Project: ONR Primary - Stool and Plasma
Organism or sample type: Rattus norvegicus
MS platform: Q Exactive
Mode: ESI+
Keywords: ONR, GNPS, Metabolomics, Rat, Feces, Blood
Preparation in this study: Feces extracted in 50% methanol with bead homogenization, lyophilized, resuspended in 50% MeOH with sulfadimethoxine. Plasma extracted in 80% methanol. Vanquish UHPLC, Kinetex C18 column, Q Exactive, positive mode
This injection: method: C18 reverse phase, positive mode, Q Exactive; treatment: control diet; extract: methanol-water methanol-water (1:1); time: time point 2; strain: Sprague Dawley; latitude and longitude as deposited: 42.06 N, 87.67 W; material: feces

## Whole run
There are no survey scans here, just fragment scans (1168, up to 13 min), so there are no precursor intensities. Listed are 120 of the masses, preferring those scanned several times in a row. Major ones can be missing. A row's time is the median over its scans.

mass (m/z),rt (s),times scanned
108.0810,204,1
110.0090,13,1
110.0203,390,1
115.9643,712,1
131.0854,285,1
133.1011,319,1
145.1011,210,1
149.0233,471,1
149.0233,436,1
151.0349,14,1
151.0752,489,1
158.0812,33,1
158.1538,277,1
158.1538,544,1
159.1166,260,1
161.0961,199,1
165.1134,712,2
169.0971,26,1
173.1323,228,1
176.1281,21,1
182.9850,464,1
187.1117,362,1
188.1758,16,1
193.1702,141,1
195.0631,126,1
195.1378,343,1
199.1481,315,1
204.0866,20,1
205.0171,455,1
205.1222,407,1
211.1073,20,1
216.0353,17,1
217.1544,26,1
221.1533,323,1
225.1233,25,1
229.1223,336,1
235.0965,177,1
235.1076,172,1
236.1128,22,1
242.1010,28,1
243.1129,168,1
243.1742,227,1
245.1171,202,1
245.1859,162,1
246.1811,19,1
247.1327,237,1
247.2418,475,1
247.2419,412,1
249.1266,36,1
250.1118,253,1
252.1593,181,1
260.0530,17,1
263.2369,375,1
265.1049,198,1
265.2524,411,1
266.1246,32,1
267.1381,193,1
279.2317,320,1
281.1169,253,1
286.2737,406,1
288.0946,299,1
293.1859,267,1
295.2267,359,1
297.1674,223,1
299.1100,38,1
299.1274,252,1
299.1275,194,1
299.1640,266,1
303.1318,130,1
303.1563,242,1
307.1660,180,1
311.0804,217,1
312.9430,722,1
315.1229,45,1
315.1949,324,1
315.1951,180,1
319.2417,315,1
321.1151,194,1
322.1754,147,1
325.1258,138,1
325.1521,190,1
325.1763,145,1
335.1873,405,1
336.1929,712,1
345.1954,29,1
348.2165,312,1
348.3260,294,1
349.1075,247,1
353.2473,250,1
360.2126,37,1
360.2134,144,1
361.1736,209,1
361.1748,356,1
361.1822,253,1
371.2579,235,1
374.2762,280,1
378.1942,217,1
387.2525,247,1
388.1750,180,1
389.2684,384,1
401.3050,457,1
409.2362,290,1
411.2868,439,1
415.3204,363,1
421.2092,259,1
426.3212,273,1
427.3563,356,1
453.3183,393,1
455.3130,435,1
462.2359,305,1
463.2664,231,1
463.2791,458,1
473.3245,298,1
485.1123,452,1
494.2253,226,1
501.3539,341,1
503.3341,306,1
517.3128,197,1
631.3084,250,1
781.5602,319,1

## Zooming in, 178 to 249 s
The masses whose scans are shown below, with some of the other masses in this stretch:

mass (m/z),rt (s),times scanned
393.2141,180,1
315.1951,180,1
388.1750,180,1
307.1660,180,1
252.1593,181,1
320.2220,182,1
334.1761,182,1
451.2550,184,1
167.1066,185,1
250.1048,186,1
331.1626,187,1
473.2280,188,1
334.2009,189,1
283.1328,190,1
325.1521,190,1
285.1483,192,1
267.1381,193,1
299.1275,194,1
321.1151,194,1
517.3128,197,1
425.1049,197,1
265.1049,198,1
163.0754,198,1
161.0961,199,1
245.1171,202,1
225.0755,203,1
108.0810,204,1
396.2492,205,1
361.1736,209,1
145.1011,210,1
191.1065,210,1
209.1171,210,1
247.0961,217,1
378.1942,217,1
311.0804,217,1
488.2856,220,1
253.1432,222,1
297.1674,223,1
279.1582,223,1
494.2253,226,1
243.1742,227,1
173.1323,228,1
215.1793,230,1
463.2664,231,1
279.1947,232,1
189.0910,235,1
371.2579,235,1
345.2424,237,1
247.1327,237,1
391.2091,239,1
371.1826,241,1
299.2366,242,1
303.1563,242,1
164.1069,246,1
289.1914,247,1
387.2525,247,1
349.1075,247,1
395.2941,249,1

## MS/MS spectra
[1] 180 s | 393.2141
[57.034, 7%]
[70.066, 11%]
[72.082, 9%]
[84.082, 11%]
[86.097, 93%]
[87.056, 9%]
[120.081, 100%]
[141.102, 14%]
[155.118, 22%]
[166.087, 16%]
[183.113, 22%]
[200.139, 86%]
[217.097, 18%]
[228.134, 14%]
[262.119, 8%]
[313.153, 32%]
Tentatively Asn-Ile-Phe, CCC(C)C(NC(=O)C(N)CC(N)=O)C(=O)NC(Cc1ccccc1)C(=O)O or a related isomer (C19H28N4O5, [M+H]+). Class: Polypeptides.
Annotated peaks: 57.034 C3H5O+; 70.066 C4H8N+; 72.082 C4H10N+; 84.082 C5H10N+; 86.097 C5H12N+; 87.056 C3H7N2O+; 120.081 C8H10N+; 141.102 C7H13N2O+; 155.118 C8H15N2O+; 166.087 C9H12NO2+; 183.113 C9H15N2O2+; 200.139 C9H18N3O2+ (loss of C10H11NO3); 217.097 C12H13N2O2+ (loss of C7H16N2O3); 228.134 C10H18N3O3+ (loss of C9H11NO2); 262.119 C13H16N3O3+ (loss of C6H13NO2)
Ranked candidates for C19H28N4O5 [M+H]+: Asn-Ile-Phe, CCC(C)C(NC(=O)C(N)CC(N)=O)C(=O)NC(Cc1ccccc1)C(=O)O: 0.09; Asn-Leu-Phe, CC(C)CC(NC(=O)C(N)CC(N)=O)C(=O)NC(Cc1ccccc1)C(=O)O: 0.08; none of these: 0.83

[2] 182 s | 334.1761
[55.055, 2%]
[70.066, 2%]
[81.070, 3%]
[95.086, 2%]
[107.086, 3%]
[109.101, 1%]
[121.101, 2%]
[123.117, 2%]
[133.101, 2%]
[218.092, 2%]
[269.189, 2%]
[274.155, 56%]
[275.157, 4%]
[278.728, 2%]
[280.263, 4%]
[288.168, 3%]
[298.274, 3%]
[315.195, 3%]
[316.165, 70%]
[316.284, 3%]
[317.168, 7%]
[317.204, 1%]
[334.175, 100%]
Ion formula probably C17H24N3O4+.
Annotated peaks: 274.155 C15H20N3O2+ (loss of C2H4O2); 316.165 C17H22N3O3+ (loss of H2O); 334.175 C17H24N3O4+ (precursor)

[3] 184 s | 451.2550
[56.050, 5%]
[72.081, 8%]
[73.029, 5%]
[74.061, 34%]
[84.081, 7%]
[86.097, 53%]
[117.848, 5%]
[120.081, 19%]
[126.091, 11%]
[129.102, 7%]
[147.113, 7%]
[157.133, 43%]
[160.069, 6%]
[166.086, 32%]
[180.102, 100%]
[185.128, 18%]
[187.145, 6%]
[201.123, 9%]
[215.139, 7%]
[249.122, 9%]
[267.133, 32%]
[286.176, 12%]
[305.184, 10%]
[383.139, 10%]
C22H35N4O6+; most likely C22H34N4O6 as [M+H]+. No structure assigned.
Annotated peaks: 56.050 C3H6N+; 72.081 C4H10N+; 73.029 C3H5O2+; 74.061 C3H8NO+; 84.081 C5H10N+; 86.097 C5H12N+; 120.081 C8H10N+; 126.091 C7H12NO+; 129.102 C6H13N2O+; 147.113 C6H15N2O2+; 157.133 C8H17N2O+; 166.086 C9H12NO2+; 180.102 C10H14NO2+; 185.128 C9H17N2O2+; 187.145 C9H19N2O2+; 201.123 C9H17N2O3+; 215.139 C10H19N2O3+; 286.176 C13H24N3O4+ (loss of C9H11NO2)

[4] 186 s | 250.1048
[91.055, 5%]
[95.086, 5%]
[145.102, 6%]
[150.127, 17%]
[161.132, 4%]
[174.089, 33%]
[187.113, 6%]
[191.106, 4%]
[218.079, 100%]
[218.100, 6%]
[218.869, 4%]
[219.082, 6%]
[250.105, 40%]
C11H17NNaO4+; most likely C11H17NO4 as [M+Na]+. No structure assigned.
Annotated peaks: 91.055 C7H7+ (loss of C4H10NNaO4); 95.086 C7H11+ (loss of C4H6NNaO4); 174.089 C9H13NNaO+ (loss of C2H4O3); 218.079 C10H13NNaO3+ (loss of CH4O); 250.105 C11H17NNaO4+ (precursor)

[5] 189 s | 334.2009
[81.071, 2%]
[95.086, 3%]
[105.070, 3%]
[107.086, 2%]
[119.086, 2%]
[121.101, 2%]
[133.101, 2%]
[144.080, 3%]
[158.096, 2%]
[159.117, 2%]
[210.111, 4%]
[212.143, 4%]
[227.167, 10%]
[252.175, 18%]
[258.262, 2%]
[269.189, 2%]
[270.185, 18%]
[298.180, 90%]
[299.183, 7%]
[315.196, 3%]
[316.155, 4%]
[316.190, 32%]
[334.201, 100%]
C19H28NO4+; most likely C19H27NO4 as [M+H]+. No structure assigned.
Annotated peaks: 227.167 C16H21N+•; 252.175 C18H22N+; 270.185 C18H24NO+ (loss of CH2O2 + H2O); 298.180 C19H24NO2+ (loss of 2 H2O); 316.190 C19H26NO3+ (loss of H2O); 334.201 C19H28NO4+ (precursor)
Ranked candidates for C19H27NO4 [M+H]+: Drotebanol, COc1ccc2c(c1OC)C13CCN(C)C(C2)C1(O)CCC(O)C3: 0.31; none of these: 0.69

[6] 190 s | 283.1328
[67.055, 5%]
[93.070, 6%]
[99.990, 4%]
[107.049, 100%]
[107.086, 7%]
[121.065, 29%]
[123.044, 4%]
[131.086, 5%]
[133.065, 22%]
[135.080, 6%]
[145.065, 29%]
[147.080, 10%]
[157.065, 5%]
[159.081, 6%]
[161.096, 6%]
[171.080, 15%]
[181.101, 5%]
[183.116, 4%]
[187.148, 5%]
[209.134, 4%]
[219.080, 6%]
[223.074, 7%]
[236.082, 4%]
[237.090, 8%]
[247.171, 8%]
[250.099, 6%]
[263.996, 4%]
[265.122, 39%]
Level 3: related to the [M+H-H2O]+ ion of Enterodiol, OCC(Cc1cccc(O)c1)C(CO)Cc1cccc(O)c1, with -H2 (-2.0157 Da). That gives C18H19O3+. Treat the relationship as a lead only.
Annotated peaks: 107.049 C7H7O+ (loss of C11H12O2); 121.065 C8H9O+ (loss of C10H10O2); 131.086 C10H11+ (loss of C8H8O3); 133.065 C9H9O+ (loss of C9H10O2); 135.080 C9H11O+ (loss of C9H8O2); 145.065 C10H9O+ (loss of C8H10O2); 147.080 C10H11O+ (loss of C8H8O2); 157.065 C11H9O+ (loss of C7H10O2); 159.081 C11H11O+ (loss of C7H8O2); 161.096 C11H13O+ (loss of C7H6O2); 171.080 C12H11O+ (loss of C6H8O2); 265.122 C18H17O2+ (loss of H2O)

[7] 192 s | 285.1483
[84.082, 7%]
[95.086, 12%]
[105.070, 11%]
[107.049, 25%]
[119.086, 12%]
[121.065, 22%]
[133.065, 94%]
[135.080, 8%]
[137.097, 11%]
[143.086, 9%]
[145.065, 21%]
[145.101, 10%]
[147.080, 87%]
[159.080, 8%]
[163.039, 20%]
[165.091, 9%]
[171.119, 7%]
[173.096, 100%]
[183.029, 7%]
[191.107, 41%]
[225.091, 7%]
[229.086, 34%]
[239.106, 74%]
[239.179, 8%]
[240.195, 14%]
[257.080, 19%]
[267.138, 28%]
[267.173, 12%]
Ion formula C18H21O3+; adduct and structure open.
Annotated peaks: 95.086 C7H11+ (loss of C11H10O3); 105.070 C8H9+ (loss of C10H12O3); 107.049 C7H7O+ (loss of C11H14O2); 119.086 C9H11+ (loss of C9H10O3); 121.065 C8H9O+ (loss of C10H12O2); 133.065 C9H9O+ (loss of C9H12O2); 135.080 C9H11O+ (loss of C9H10O2); 137.097 C9H13O+ (loss of C9H8O2); 143.086 C11H11+ (loss of C7H10O3); 145.065 C10H9O+ (loss of C8H12O2); 145.101 C11H13+ (loss of C7H8O3); 147.080 C10H11O+ (loss of C8H10O2); 159.080 C11H11O+ (loss of C7H10O2); 163.039 C9H7O3+ (loss of C9H14); 165.091 C10H13O2+ (loss of C8H8O); 173.096 C12H13O+ (loss of C6H8O2); 191.107 C12H15O2+ (loss of C6H6O); 225.091 C15H13O2+ (loss of C3H8O); 229.086 C14H13O3+ (loss of C4H8); 239.106 C16H15O2+ (loss of C2H6O); 267.138 C18H19O2+ (loss of H2O)

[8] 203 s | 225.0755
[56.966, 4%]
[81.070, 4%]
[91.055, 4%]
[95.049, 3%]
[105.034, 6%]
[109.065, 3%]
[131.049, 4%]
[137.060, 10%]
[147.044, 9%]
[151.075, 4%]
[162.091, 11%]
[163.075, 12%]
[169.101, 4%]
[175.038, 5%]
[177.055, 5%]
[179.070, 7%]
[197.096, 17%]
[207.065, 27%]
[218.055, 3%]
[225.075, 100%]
Ion formula C11H13O5+; adduct and structure open.
Annotated peaks: 81.070 C6H9+ (loss of C5H4O5); 91.055 C7H7+ (loss of C4H6O5); 95.049 C6H7O+ (loss of C5H6O4); 105.034 C7H5O+ (loss of C4H8O4); 109.065 C7H9O+ (loss of C4H4O4); 131.049 C9H7O+ (loss of C2H6O4); 137.060 C8H9O2+ (loss of C3H4O3); 147.044 C9H7O2+ (loss of C2H6O3); 151.075 C9H11O2+ (loss of C2H2O3); 163.075 C10H11O2+ (loss of CH2O3); 177.055 C10H9O3+ (loss of CH4O2); 179.070 C10H11O3+ (loss of CH2O2); 207.065 C11H11O4+ (loss of H2O); 225.075 C11H13O5+ (precursor)

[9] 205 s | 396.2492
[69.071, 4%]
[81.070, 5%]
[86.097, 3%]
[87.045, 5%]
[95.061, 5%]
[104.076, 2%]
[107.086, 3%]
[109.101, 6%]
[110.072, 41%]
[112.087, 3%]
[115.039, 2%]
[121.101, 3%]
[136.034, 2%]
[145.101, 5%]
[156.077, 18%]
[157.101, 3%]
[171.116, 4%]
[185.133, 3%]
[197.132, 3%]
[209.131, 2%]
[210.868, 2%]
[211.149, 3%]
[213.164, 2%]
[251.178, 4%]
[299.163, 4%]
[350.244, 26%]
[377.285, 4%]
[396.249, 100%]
C20H34N3O5+; most likely C20H33N3O5 as [M+H]+. No structure assigned. Class: Carboxylic acids and derivatives.
Annotated peaks: 69.071 C5H9+; 81.070 C6H9+; 86.097 C5H12N+; 87.045 C4H7O2+; 95.061 C5H7N2+; 107.086 C8H11+; 109.101 C8H13+; 110.072 C5H8N3+; 112.087 C5H10N3+; 115.039 C5H7O3+; 121.101 C9H13+; 145.101 C11H13+; 156.077 C6H10N3O2+; 157.101 C12H13+; 185.133 C14H17+; 197.132 C15H17+; 211.149 C16H19+; 213.164 C16H21+ (loss of C4H13N3O5); 350.244 C19H32N3O3+ (loss of CH2O2); 396.249 C20H34N3O5+ (precursor)
Ranked candidates for C20H33N3O5 [M+H]+: O=C(O)CCCCCCCCCCCCC(=O)NC(Cc1cnc[nH]1)C(=O)O (in silico): 0.15; CCCCCCCCCCOC(=O)CCC(=O)NC(Cc1cnc[nH]1)C(=O)O (in silico): 0.03; none of these: 0.82

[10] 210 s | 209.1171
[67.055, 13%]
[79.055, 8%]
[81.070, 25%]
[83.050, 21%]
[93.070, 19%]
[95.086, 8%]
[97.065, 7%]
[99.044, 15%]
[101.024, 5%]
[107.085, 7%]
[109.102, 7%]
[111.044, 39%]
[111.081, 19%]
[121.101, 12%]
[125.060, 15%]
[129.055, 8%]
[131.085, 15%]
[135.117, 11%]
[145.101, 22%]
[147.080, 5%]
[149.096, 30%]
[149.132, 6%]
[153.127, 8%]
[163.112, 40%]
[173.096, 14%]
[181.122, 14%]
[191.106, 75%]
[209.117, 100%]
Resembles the [M+H-H2O]+ spectrum of 5-(6-Methyl-6-hydroxyheptyl)furan-2(5H)-one (CC(C)(O)CCCCCC1C=CC(=O)O1, m/z 195.1380); the precursor differs by +O -H2. Ion formula C12H17O3+. Treat the relationship as a lead only.
Annotated peaks: 67.055 C5H7+ (loss of C7H10O3); 79.055 C6H7+ (loss of C6H10O3); 81.070 C6H9+ (loss of C6H8O3); 83.050 C5H7O+ (loss of C7H10O2); 93.070 C7H9+ (loss of C5H8O3); 95.086 C7H11+ (loss of C5H6O3); 97.065 C6H9O+ (loss of C6H8O2); 99.044 C5H7O2+ (loss of C7H10O); 107.085 C8H11+ (loss of C4H6O3); 109.102 C8H13+ (loss of C4H4O3); 111.044 C6H7O2+ (loss of C6H10O); 111.081 C7H11O+ (loss of C5H6O2); 121.101 C9H13+ (loss of C3H4O3); 125.060 C7H9O2+ (loss of C5H8O); 131.085 C10H11+ (loss of C2H6O3); 135.117 C10H15+ (loss of C2H2O3); 147.080 C10H11O+ (loss of C2H6O2); 149.096 C10H13O+ (loss of C2H4O2); 163.112 C11H15O+ (loss of CH2O2); 173.096 C12H13O+ (loss of 2 H2O); 191.106 C12H15O2+ (loss of H2O); 209.117 C12H17O3+ (precursor)

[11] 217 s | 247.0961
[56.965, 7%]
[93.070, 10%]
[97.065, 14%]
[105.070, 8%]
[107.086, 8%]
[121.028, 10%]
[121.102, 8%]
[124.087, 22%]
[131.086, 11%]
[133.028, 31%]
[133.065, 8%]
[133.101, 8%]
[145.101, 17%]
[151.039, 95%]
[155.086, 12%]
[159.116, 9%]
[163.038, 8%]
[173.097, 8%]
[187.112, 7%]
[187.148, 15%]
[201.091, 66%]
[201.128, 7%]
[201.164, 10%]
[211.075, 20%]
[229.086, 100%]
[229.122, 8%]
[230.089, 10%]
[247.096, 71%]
Ion formula C14H15O4+; adduct and structure open.
Annotated peaks: 93.070 C7H9+ (loss of C7H6O4); 97.065 C6H9O+ (loss of C8H6O3); 105.070 C8H9+ (loss of C6H6O4); 107.086 C8H11+ (loss of C6H4O4); 121.028 C7H5O2+ (loss of C7H10O2); 131.086 C10H11+ (loss of C4H4O4); 133.028 C8H5O2+ (loss of C6H10O2); 133.065 C9H9O+ (loss of C5H6O3); 133.101 C10H13+ (loss of C4H2O4); 145.101 C11H13+ (loss of C3H2O4); 151.039 C8H7O3+ (loss of C6H8O); 155.086 C12H11+ (loss of C2H4O4); 159.116 C12H15+ (loss of C2O4); 173.097 C12H13O+ (loss of C2H2O3); 201.091 C13H13O2+ (loss of CH2O2); 211.075 C14H11O2+ (loss of 2 H2O); 229.086 C14H13O3+ (loss of H2O); 247.096 C14H15O4+ (precursor)

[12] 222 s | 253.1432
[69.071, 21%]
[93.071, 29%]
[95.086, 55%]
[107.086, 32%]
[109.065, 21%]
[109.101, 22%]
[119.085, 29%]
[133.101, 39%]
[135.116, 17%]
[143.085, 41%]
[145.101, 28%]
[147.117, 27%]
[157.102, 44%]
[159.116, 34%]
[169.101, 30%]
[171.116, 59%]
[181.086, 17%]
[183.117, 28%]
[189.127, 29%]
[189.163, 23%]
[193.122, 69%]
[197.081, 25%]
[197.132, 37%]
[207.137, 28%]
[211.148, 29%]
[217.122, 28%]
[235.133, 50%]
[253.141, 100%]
Ion formula C14H21O4+; adduct and structure open.
Annotated peaks: 69.071 C5H9+ (loss of C9H12O4); 93.071 C7H9+ (loss of C7H12O4); 95.086 C7H11+ (loss of C7H10O4); 107.086 C8H11+ (loss of C6H10O4); 109.065 C7H9O+ (loss of C7H12O3); 109.101 C8H13+ (loss of C6H8O4); 119.085 C9H11+ (loss of C5H10O4); 133.101 C10H13+ (loss of C4H8O4); 135.116 C10H15+ (loss of C4H6O4); 143.085 C11H11+; 145.101 C11H13+ (loss of C3H8O4); 147.117 C11H15+ (loss of C3H6O4); 157.102 C12H13+; 159.116 C12H15+ (loss of C2H6O4); 169.101 C13H13+; 171.116 C13H15+; 181.086 C10H13O3+ (loss of C4H8O); 189.127 C13H17O+ (loss of CH2O2 + H2O); 193.122 C12H17O2+ (loss of C2H4O2); 197.081 C10H13O4+ (loss of C4H8); 217.122 C14H17O2+ (loss of 2 H2O); 235.133 C14H19O3+ (loss of H2O); 253.141 C14H21O4+ (precursor)

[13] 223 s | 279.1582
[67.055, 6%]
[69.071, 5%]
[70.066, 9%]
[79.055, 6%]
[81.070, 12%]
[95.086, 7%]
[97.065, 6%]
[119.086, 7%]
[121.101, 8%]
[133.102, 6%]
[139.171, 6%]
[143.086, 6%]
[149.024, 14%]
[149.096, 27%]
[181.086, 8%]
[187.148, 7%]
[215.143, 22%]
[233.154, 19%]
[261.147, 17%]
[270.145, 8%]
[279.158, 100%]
Precursor loses H2O to 261.147, CH2O2 to 233.154, CH2O2 + H2O to 215.143, C6H10O4 to 133.102. By mass alone: 149.096 C10H13O+, 143.086 C11H11+, 133.102 C10H13+, 121.101 C9H13+, 119.086 C9H11+, 97.065 C6H9O+, 95.086 C7H11+, 81.070 C6H9+, 70.066 C4H8N+, 69.071 C5H9+, 67.055 C5H7+. Possible markers: 70.066 (proline immonium).

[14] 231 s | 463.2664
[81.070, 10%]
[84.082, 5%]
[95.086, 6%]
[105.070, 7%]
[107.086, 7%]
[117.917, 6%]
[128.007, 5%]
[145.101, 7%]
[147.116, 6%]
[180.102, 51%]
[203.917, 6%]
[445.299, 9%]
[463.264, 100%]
By mass alone: 145.101 C11H13+, 107.086 C8H11+, 105.070 C8H9+, 95.086 C7H11+, 81.070 C6H9+.

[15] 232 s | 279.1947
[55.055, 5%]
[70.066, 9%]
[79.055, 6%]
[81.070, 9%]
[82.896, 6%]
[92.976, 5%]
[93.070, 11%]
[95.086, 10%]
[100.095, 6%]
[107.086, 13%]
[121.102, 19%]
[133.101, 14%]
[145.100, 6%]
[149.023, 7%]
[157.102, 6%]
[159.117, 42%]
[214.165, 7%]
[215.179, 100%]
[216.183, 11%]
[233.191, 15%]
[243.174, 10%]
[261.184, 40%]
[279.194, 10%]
C17H27O3+; most likely C17H26O3 as [M+H]+. No structure assigned.
Annotated peaks: 55.055 C4H7+; 79.055 C6H7+; 81.070 C6H9+ (loss of C11H18O3); 93.070 C7H9+ (loss of C10H18O3); 95.086 C7H11+ (loss of C10H16O3); 107.086 C8H11+ (loss of C9H16O3); 121.102 C9H13+ (loss of C8H14O3); 133.101 C10H13+ (loss of C7H14O3); 159.117 C12H15+ (loss of C5H12O3); 215.179 C16H23+ (loss of CH2O2 + H2O); 233.191 C16H25O+ (loss of CH2O2); 243.174 C17H23O+ (loss of 2 H2O); 279.194 C17H27O3+ (precursor)

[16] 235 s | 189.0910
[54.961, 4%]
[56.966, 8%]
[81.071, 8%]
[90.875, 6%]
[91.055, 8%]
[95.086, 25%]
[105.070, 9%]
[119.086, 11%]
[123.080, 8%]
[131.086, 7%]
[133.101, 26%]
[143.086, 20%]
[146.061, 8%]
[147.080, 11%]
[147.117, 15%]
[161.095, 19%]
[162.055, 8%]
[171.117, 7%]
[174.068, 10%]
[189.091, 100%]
Ion formula C12H13O2+; adduct and structure open.
Annotated peaks: 81.071 C6H9+ (loss of C6H4O2); 91.055 C7H7+ (loss of C5H6O2); 105.070 C8H9+ (loss of C4H4O2); 119.086 C9H11+ (loss of C3H2O2); 123.080 C8H11O+ (loss of C4H2O); 131.086 C10H11+ (loss of C2H2O2); 133.101 C10H13+ (loss of C2O2); 143.086 C11H11+ (loss of CH2O2); 161.095 C11H13O+ (loss of CO); 174.068 C11H10O2+•; 189.091 C12H13O2+ (precursor)

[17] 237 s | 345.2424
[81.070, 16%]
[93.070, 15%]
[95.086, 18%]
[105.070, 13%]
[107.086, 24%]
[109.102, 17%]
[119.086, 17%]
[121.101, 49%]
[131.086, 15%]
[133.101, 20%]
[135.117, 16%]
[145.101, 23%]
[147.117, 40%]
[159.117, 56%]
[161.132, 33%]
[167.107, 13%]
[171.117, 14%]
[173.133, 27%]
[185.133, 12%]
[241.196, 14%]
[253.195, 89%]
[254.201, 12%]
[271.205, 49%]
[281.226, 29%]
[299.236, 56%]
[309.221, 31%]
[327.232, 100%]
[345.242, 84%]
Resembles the [M+H-2H2O]+ spectrum of Muricholic acid (CC(CCC(=O)O)C1CCC2C3C(O)C(O)C4CC(O)CCC4(C)C3CCC12C, m/z 373.2737); the precursor differs by -C2H4. Ion formula C22H33O3+. The scaffold is a hypothesis.
Annotated peaks: 81.070 C6H9+; 93.070 C7H9+; 95.086 C7H11+; 105.070 C8H9+; 107.086 C8H11+; 109.102 C8H13+; 119.086 C9H11+; 121.101 C9H13+; 131.086 C10H11+; 133.101 C10H13+; 135.117 C10H15+; 145.101 C11H13+; 147.117 C11H15+ (loss of C11H18O3); 159.117 C12H15+ (loss of C10H18O3); 161.132 C12H17+ (loss of C10H16O3); 167.107 C10H15O2+ (loss of C12H18O); 171.117 C13H15+ (loss of C9H18O3); 173.133 C13H17+ (loss of C9H16O3); 185.133 C14H17+ (loss of C8H16O3); 241.196 C18H25+ (loss of C4H8O3); 309.221 C22H29O+ (loss of 2 H2O); 327.232 C22H31O2+ (loss of H2O); 345.242 C22H33O3+ (precursor)

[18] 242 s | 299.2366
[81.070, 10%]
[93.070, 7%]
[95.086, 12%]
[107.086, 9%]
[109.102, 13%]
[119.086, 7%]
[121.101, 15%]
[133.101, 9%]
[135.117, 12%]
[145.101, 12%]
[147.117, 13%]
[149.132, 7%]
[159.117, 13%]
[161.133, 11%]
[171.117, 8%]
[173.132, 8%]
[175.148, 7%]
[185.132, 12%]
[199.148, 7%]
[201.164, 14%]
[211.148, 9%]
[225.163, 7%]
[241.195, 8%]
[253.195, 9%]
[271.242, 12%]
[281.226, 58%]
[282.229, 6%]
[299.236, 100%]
[M+H-H2O]+, C21H32O2, CC(=O)C1CCC2C3CC=C4CC(O)CCC4(C)C3CCC12C, pregnenolone [level 2]. Class: Steroids and steroid derivatives.
Annotated peaks: 81.070 C6H9+; 93.070 C7H9+; 95.086 C7H11+; 107.086 C8H11+ (loss of C13H20O); 109.102 C8H13+ (loss of C13H18O); 119.086 C9H11+ (loss of C12H20O); 121.101 C9H13+ (loss of C12H18O); 133.101 C10H13+ (loss of C11H18O); 135.117 C10H15+ (loss of C11H16O); 145.101 C11H13+ (loss of C10H18O); 147.117 C11H15+ (loss of C10H16O); 149.132 C11H17+ (loss of C10H14O); 159.117 C12H15+ (loss of C9H16O); 161.133 C12H17+ (loss of C9H14O); 171.117 C13H15+ (loss of C8H16O); 173.132 C13H17+ (loss of C8H14O); 175.148 C13H19+ (loss of C8H12O); 185.132 C14H17+ (loss of C7H14O); 199.148 C15H19+ (loss of C6H12O); 201.164 C15H21+ (loss of C6H10O); 211.148 C16H19+ (loss of C5H12O); 225.163 C17H21+ (loss of C4H10O); 241.195 C18H25+ (loss of C3H6O); 253.195 C19H25+ (loss of C2H6O); 281.226 C21H29+ (loss of H2O); 299.236 C21H31O+ (precursor)

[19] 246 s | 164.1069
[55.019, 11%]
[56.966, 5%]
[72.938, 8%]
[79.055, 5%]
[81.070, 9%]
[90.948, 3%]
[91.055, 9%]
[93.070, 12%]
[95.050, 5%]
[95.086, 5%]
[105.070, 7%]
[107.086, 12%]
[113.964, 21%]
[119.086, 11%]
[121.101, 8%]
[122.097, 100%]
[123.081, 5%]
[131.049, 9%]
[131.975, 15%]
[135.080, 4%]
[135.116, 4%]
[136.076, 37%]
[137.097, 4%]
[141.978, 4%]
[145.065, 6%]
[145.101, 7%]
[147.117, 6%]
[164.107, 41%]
Ion formula C10H14NO+; adduct and structure open.
Annotated peaks: 55.019 C3H3O+ (loss of C7H11N); 79.055 C6H7+ (loss of C4H7NO); 81.070 C6H9+ (loss of C4H5NO); 91.055 C7H7+ (loss of C3H7NO); 93.070 C7H9+ (loss of C3H5NO); 95.050 C6H7O+ (loss of C4H7N); 95.086 C7H11+ (loss of C3H3NO); 105.070 C8H9+ (loss of C2H5NO); 107.086 C8H11+ (loss of C2H3NO); 119.086 C9H11+ (loss of CH3NO); 121.101 C9H13+ (loss of HNCO); 122.097 C8H12N+ (loss of C2H2O); 123.081 C8H11O+ (loss of C2H3N); 136.076 C8H10NO+ (loss of C2H4); 137.097 C9H13O+ (loss of HCN); 164.107 C10H14NO+ (precursor)

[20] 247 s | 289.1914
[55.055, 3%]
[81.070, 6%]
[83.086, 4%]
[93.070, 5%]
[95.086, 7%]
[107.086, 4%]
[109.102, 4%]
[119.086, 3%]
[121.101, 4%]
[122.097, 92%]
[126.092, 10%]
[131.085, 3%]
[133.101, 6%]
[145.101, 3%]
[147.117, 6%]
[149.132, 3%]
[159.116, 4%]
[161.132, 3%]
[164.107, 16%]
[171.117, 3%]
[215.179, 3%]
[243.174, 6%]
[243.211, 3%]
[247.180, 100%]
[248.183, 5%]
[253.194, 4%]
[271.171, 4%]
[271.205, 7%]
Ion formula C17H25N2O2+; adduct and structure open.
Annotated peaks: 81.070 C6H9+; 83.086 C6H11+; 93.070 C7H9+ (loss of C10H16N2O2); 95.086 C7H11+ (loss of C10H14N2O2); 109.102 C8H13+ (loss of C9H12N2O2); 122.097 C8H12N+ (loss of C9H13NO2); 126.092 C7H12NO+ (loss of C10H13NO); 133.101 C10H13+ (loss of C7H12N2O2); 147.117 C11H15+ (loss of C6H10N2O2); 164.107 C10H14NO+ (loss of C7H11NO); 247.180 C15H23N2O+ (loss of C2H2O)

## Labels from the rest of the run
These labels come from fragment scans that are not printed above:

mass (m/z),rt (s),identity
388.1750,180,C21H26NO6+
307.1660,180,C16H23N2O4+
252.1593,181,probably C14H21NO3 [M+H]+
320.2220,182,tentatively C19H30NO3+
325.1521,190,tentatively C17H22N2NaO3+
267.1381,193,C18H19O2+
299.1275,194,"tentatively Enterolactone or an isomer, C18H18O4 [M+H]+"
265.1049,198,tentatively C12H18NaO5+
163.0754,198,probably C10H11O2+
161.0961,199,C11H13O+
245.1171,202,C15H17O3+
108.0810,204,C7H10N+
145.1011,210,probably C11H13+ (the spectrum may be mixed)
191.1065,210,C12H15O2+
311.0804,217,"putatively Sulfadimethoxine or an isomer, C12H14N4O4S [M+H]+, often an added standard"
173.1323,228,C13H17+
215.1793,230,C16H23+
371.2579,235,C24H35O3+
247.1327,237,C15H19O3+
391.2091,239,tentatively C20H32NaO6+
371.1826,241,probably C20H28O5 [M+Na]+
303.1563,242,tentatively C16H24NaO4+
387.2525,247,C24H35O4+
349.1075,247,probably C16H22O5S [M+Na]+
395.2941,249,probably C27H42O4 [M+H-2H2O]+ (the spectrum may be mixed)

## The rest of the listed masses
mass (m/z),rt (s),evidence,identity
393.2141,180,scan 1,"tentatively Asn-Ile-Phe or an isomer, C19H28N4O5 [M+H]+"
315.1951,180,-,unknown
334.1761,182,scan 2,tentatively C17H24N3O4+
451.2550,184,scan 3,probably C22H34N4O6 [M+H]+
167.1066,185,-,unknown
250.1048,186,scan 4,probably C11H17NO4 [M+Na]+
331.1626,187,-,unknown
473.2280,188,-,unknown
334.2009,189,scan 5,probably C19H27NO4 [M+H]+
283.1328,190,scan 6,C18H19O3+
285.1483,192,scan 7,C18H21O3+
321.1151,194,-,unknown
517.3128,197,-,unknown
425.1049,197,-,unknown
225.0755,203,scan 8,C11H13O5+
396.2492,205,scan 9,probably C20H33N3O5 [M+H]+
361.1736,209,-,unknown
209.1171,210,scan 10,C12H17O3+
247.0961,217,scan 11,C14H15O4+
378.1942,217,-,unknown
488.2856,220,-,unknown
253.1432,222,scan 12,C14H21O4+
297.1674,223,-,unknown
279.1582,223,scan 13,unknown
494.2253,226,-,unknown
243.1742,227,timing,probably [M+H-2H2O]+ of the molecule that gives 279.1947 (C17H26O3)
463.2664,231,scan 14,unknown
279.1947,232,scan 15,probably C17H26O3 [M+H]+
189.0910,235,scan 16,C12H13O2+
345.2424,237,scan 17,C22H33O3+
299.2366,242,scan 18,"putatively pregnenolone, C21H32O2 [M+H-H2O]+"
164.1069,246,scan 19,C10H14NO+
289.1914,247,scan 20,C17H25N2O2+

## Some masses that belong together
- At 232 s, 2 masses probably come from one molecule, C17H26O3: 279.1947 [M+H]+ and 243.1742 [M+H-2H2O]+.